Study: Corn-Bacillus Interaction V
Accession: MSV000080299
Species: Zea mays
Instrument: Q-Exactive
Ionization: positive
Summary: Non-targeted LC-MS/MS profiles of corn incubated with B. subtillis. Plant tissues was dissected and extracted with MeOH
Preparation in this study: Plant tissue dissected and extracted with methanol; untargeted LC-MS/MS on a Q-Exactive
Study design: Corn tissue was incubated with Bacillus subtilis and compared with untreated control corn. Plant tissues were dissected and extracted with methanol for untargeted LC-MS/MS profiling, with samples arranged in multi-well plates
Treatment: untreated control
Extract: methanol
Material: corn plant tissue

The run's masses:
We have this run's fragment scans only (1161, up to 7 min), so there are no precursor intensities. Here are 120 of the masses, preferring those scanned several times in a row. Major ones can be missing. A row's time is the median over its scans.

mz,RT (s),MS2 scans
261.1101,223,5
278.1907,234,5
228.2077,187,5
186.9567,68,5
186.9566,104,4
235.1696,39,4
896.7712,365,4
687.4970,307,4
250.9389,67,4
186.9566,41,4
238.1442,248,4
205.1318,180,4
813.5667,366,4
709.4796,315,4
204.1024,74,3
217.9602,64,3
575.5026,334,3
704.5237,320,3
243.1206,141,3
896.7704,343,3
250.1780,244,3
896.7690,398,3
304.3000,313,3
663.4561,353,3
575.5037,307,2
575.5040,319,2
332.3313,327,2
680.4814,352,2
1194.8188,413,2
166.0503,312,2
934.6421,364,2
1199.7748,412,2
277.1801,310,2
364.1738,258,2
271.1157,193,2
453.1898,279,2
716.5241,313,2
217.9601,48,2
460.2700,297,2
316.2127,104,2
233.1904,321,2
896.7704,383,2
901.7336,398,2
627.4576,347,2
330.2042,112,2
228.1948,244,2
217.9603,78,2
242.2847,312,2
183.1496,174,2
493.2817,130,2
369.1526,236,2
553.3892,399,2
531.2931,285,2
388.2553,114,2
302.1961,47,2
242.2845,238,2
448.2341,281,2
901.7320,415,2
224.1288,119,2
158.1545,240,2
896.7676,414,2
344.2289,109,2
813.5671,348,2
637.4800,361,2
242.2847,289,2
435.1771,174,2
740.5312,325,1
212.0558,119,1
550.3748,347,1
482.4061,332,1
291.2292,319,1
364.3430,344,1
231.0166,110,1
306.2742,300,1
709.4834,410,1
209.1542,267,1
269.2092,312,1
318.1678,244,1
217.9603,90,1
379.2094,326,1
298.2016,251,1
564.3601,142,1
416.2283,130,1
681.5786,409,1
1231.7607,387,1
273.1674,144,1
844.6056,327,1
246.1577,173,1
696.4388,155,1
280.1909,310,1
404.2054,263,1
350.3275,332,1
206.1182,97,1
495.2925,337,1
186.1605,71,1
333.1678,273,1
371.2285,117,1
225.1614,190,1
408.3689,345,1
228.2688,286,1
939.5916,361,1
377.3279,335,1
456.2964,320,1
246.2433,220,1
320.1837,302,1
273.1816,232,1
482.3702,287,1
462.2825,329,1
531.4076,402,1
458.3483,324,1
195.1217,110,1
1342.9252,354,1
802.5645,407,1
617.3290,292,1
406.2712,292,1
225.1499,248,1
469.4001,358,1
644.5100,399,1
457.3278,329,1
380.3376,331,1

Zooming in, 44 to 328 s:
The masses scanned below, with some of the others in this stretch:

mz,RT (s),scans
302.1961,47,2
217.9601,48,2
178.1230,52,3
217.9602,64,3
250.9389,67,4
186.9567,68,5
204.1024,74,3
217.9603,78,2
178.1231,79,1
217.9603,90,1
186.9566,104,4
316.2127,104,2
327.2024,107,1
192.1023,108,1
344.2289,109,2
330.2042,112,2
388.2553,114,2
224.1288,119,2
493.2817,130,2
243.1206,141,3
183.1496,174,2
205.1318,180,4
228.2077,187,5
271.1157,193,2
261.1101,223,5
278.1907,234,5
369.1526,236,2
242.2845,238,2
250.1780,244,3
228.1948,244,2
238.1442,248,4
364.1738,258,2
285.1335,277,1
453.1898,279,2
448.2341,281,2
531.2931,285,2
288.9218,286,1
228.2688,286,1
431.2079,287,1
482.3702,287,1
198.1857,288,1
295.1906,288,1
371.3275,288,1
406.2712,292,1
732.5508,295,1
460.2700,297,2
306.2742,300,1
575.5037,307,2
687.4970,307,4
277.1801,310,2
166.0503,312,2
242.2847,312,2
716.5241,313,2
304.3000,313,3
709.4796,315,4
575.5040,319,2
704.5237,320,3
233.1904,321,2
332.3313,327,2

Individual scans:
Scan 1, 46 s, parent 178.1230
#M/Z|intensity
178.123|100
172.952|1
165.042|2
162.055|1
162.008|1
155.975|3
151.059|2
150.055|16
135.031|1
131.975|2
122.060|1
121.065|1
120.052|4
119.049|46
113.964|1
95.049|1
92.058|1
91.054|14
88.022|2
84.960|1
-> The ion is C11H16NO+.
Assigned peaks: m/z 91.054 C7H7+; m/z 119.049 C8H7O+; m/z 178.123 C11H16NO+ precursor

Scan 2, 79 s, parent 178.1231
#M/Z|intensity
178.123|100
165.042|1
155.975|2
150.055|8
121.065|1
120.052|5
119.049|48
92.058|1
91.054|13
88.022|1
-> The ion is C11H16NO+.
Assigned peaks: m/z 91.054 C7H7+; m/z 119.049 C8H7O+; m/z 178.123 C11H16NO+ precursor

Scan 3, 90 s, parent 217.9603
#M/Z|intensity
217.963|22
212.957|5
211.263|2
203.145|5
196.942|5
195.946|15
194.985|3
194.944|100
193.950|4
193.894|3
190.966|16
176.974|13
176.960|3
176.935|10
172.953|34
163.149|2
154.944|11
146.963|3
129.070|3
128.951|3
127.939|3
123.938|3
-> Likely inorganic or metal-containing ion.

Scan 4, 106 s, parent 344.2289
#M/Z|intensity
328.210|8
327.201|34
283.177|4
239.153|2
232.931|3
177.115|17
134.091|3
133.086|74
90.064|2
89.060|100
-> [M+NH4]+ of C14H30O8: heptaethylene glycol, OCCOCCOCCOCCOCCOCCOCCO.
Chance of each structure for C14H30O8 [M+NH4]+: heptaethylene glycol, OCCOCCOCCOCCOCCOCCOCCO, p=0.96; other, p=0.04
Assigned peaks: m/z 89.060 C4H9O2+ (piece *CCOCCO); m/z 133.086 C6H13O3+ (piece *CCOCCOCCO); m/z 177.115 C11H15NO+•; m/z 327.201 C14H31O8+

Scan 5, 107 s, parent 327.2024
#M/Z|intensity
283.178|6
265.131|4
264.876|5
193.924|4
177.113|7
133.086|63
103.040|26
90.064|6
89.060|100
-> Comes out with scan 4, and the two masses fit one molecule, C14H30O8, as [M+NH4]+ there and [M+H]+ here. [M+H]+ of C14H30O8: heptaethylene glycol, OCCOCCOCCOCCOCCOCCOCCO.
Chance of each structure for C14H30O8 [M+H]+: heptaethylene glycol, OCCOCCOCCOCCOCCOCCOCCO, p=0.96; other, p=0.04
Assigned peaks: m/z 89.060 C4H9O2+ (piece *CCOCCO); m/z 103.040 C4H7O3+; m/z 133.086 C6H13O3+ (piece *CCOCCOCCO)

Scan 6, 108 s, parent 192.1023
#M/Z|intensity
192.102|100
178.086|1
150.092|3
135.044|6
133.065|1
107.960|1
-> The ion is C11H14NO2+.
Assigned peaks: m/z 133.065 C9H9O+; m/z 135.044 C8H7O2+; m/z 150.092 C9H12NO+; m/z 178.086 C10H12NO2+; m/z 192.102 C11H14NO2+ precursor

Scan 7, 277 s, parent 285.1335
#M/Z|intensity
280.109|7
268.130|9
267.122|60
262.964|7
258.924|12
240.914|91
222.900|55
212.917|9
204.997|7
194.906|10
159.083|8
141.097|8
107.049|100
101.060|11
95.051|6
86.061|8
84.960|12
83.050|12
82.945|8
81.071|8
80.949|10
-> Best ion formula, uncertain: C14H21O6+. Another ion of the same compound would help confirm this.
Assigned peaks: m/z 81.071 C6H9+; m/z 83.050 C5H7O+; m/z 101.060 C5H9O2+; m/z 107.049 C7H7O+; m/z 267.122 C14H19O5+

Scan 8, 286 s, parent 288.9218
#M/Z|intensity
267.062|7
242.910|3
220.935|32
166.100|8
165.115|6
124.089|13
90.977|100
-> Likely inorganic or metal-containing ion.

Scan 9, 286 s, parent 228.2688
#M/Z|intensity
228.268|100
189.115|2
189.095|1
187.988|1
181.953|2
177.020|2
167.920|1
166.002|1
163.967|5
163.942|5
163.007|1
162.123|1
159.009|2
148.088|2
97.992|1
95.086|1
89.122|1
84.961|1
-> Best ion formula, uncertain: C15H34N+.

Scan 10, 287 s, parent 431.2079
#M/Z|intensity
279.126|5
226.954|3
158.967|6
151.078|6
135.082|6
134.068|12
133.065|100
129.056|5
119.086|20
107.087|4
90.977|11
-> The ion is C24H31O7+. Another ion of the same compound would help confirm this.
Assigned peaks: m/z 119.086 C9H11+; m/z 133.065 C9H9O+

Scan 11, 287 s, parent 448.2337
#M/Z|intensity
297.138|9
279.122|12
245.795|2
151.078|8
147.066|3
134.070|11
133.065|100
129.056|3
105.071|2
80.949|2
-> C24H34NO7+; most likely C24H30O7 as [M+NH4]+. No structure assigned.
Assigned peaks: m/z 133.065 C9H9O+; m/z 279.122 C15H19O5+

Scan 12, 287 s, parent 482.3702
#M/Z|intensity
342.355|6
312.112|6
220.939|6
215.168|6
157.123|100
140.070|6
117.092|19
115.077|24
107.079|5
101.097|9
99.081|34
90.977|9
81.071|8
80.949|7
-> C24H52NO8+; most likely C24H48O8 as [M+NH4]+. No structure assigned.
Chance of each structure for C24H48O8 [M+NH4]+: C=CCOCC(C)OCC(C)OCC(C)OCC(C)OCC(C)OCC(C)OCC(C)O (in silico), p=0.18; C=CCOC(C)COC(C)COC(C)COC(C)COC(C)COC(C)COC(C)CO (in silico), p=0.03; other, p=0.79
Assigned peaks: m/z 81.071 C6H9+; m/z 99.081 C6H11O+; m/z 101.097 C6H13O+; m/z 117.092 C6H13O2+; m/z 157.123 C9H17O2+

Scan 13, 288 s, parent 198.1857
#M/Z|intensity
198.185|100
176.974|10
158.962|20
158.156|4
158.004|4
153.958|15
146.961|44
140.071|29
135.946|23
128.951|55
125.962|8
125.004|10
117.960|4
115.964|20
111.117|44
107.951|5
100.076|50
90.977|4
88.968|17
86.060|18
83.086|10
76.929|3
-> Best ion formula, uncertain: C12H24NO+. The call may need more than this one scan. Much of the strong signal is not assigned to this ion.

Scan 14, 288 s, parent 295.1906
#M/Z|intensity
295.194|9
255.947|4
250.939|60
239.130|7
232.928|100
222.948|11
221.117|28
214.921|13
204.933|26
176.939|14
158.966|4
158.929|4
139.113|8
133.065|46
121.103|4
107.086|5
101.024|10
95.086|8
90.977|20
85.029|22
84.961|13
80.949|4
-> Best ion formula, uncertain: C17H27O4+. The call may need more than this one scan. Much of the strong signal is not assigned to this ion.

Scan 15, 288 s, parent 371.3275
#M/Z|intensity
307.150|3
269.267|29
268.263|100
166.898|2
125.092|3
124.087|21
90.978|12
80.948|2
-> The ion is C21H43N2O3+.
Assigned peaks: m/z 268.263 C17H34NO+

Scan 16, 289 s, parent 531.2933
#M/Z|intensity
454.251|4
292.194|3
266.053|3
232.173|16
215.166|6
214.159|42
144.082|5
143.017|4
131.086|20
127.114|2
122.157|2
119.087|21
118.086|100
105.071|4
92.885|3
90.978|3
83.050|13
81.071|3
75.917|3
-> Formula: undetermined. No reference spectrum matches.

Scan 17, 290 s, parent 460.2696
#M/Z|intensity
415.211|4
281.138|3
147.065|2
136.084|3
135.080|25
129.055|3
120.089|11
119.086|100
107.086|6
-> Best ion formula, uncertain: C26H38NO6+. This scan alone may not settle the call.
Assigned peaks: m/z 107.086 C8H11+; m/z 119.086 C9H11+; m/z 135.080 C9H11O+

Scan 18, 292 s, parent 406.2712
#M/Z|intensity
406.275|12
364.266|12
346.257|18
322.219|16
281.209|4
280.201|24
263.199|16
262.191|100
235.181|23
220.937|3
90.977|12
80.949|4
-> The ion is C22H36N3O4+.
Assigned peaks: m/z 235.181 C14H23N2O+; m/z 262.191 C15H24N3O+; m/z 280.201 C15H26N3O2+; m/z 406.275 C22H36N3O4+ precursor

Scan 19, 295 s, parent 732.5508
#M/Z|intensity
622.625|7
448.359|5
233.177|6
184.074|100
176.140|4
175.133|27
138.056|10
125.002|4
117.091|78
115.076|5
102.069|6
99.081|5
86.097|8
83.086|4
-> Level 3: PC 32:1 | C40H78NO8P | [M+H]+.
Assigned peaks: m/z 86.097 C5H12N+; m/z 99.081 C6H11O+; m/z 115.076 C6H11O2+; m/z 117.091 C6H13O2+; m/z 138.056 C7H8NO2+; m/z 175.133 C9H19O3+; m/z 184.074 C5H15NO4P+

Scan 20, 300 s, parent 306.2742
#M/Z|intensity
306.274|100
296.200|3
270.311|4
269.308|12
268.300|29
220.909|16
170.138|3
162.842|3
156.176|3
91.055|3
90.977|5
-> Formula: undetermined. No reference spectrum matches.

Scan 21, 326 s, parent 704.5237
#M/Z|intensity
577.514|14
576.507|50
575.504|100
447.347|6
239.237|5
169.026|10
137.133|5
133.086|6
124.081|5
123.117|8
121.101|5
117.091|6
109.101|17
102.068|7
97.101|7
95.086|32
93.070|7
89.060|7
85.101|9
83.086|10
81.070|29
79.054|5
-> C38H75NO8P+; most likely C38H71O8P as [M+NH4]+. No structure assigned.
Assigned peaks: m/z 79.054 C6H7+; m/z 81.070 C6H9+; m/z 83.086 C6H11+; m/z 85.101 C6H13+; m/z 93.070 C7H9+; m/z 95.086 C7H11+; m/z 97.101 C7H13+; m/z 109.101 C8H13+; m/z 117.091 C6H13O2+; m/z 121.101 C9H13+; m/z 123.117 C9H15+; m/z 137.133 C10H17+; m/z 169.026 C4H10O5P+; m/z 239.237 C16H31O+; m/z 575.504 C37H67O4+

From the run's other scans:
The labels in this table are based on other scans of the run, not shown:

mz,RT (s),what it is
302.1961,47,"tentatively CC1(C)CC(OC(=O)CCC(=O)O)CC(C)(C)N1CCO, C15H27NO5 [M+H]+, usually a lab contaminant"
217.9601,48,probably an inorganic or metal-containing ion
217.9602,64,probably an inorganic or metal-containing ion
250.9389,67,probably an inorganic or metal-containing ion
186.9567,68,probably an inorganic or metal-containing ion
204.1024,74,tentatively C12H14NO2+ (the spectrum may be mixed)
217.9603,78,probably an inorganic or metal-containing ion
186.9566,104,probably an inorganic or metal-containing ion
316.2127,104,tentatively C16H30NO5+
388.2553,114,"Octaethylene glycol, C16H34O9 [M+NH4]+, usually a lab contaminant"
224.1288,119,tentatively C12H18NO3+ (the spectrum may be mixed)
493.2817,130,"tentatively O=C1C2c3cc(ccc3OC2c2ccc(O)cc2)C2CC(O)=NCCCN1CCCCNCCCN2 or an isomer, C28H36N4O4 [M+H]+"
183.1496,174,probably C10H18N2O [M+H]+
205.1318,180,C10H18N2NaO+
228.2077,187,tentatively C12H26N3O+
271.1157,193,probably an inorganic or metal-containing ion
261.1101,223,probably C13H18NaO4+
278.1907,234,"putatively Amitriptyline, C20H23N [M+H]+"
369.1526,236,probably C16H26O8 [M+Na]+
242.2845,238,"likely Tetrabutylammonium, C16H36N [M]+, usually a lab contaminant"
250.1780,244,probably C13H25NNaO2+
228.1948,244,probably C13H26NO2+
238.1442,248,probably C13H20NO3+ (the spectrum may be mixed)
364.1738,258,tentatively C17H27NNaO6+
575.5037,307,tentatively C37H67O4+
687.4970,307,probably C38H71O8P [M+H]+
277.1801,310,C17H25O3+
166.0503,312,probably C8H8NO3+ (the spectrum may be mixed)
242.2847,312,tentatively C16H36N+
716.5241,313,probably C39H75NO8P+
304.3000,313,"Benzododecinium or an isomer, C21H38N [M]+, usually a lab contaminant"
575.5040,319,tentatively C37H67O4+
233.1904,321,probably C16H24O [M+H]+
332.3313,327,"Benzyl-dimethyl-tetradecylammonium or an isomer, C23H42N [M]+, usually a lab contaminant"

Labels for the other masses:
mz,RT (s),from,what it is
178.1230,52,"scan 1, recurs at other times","C11H16NO+ (perhaps background, or a peak's tail)"
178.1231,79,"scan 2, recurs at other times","C11H16NO+ (perhaps background, or a peak's tail)"
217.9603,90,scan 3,probably an inorganic or metal-containing ion
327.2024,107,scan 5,"heptaethylene glycol, C14H30O8 [M+H]+, usually a lab contaminant"
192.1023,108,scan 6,C11H14NO2+
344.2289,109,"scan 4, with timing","probably [M+NH4]+ of the molecule that gives 327.2024 (heptaethylene glycol), usually a lab contaminant"
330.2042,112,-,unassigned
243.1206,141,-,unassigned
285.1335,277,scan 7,tentatively C14H21O6+
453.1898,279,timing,probably [M+Na]+ of the molecule that gives 448.2341 (C24H30O7)
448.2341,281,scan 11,probably C24H30O7 [M+NH4]+
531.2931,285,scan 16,unassigned
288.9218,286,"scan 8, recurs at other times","probably an inorganic or metal-containing ion (perhaps background, or a peak's tail)"
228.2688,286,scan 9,tentatively C15H34N+
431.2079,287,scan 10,probably C24H31O7+
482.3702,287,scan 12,probably C24H48O8 [M+NH4]+
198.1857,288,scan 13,tentatively C12H24NO+ (the spectrum may be mixed)
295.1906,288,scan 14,tentatively C17H27O4+ (the spectrum may be mixed)
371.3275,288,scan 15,C21H43N2O3+
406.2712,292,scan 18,C22H36N3O4+
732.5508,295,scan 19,"PC 32:1, C40H78NO8P [M+H]+"
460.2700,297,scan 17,tentatively C26H38NO6+
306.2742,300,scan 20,unassigned
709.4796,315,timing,probably [M+Na]+ of the molecule that gives 704.5237 (C38H71O8P)
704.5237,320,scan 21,probably C38H71O8P [M+NH4]+

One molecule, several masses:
- At 107 s, 2 masses probably come from one molecule, heptaethylene glycol (C14H30O8), usually a lab contaminant: 327.2024 [M+H]+ and 344.2289 [M+NH4]+.
- At 281 s, 2 masses probably come from one molecule, C24H30O7: 448.2341 [M+NH4]+ and 453.1898 [M+Na]+.
- At 320 s, 2 masses probably come from one molecule, C38H71O8P: 704.5237 [M+NH4]+ and 709.4796 [M+Na]+.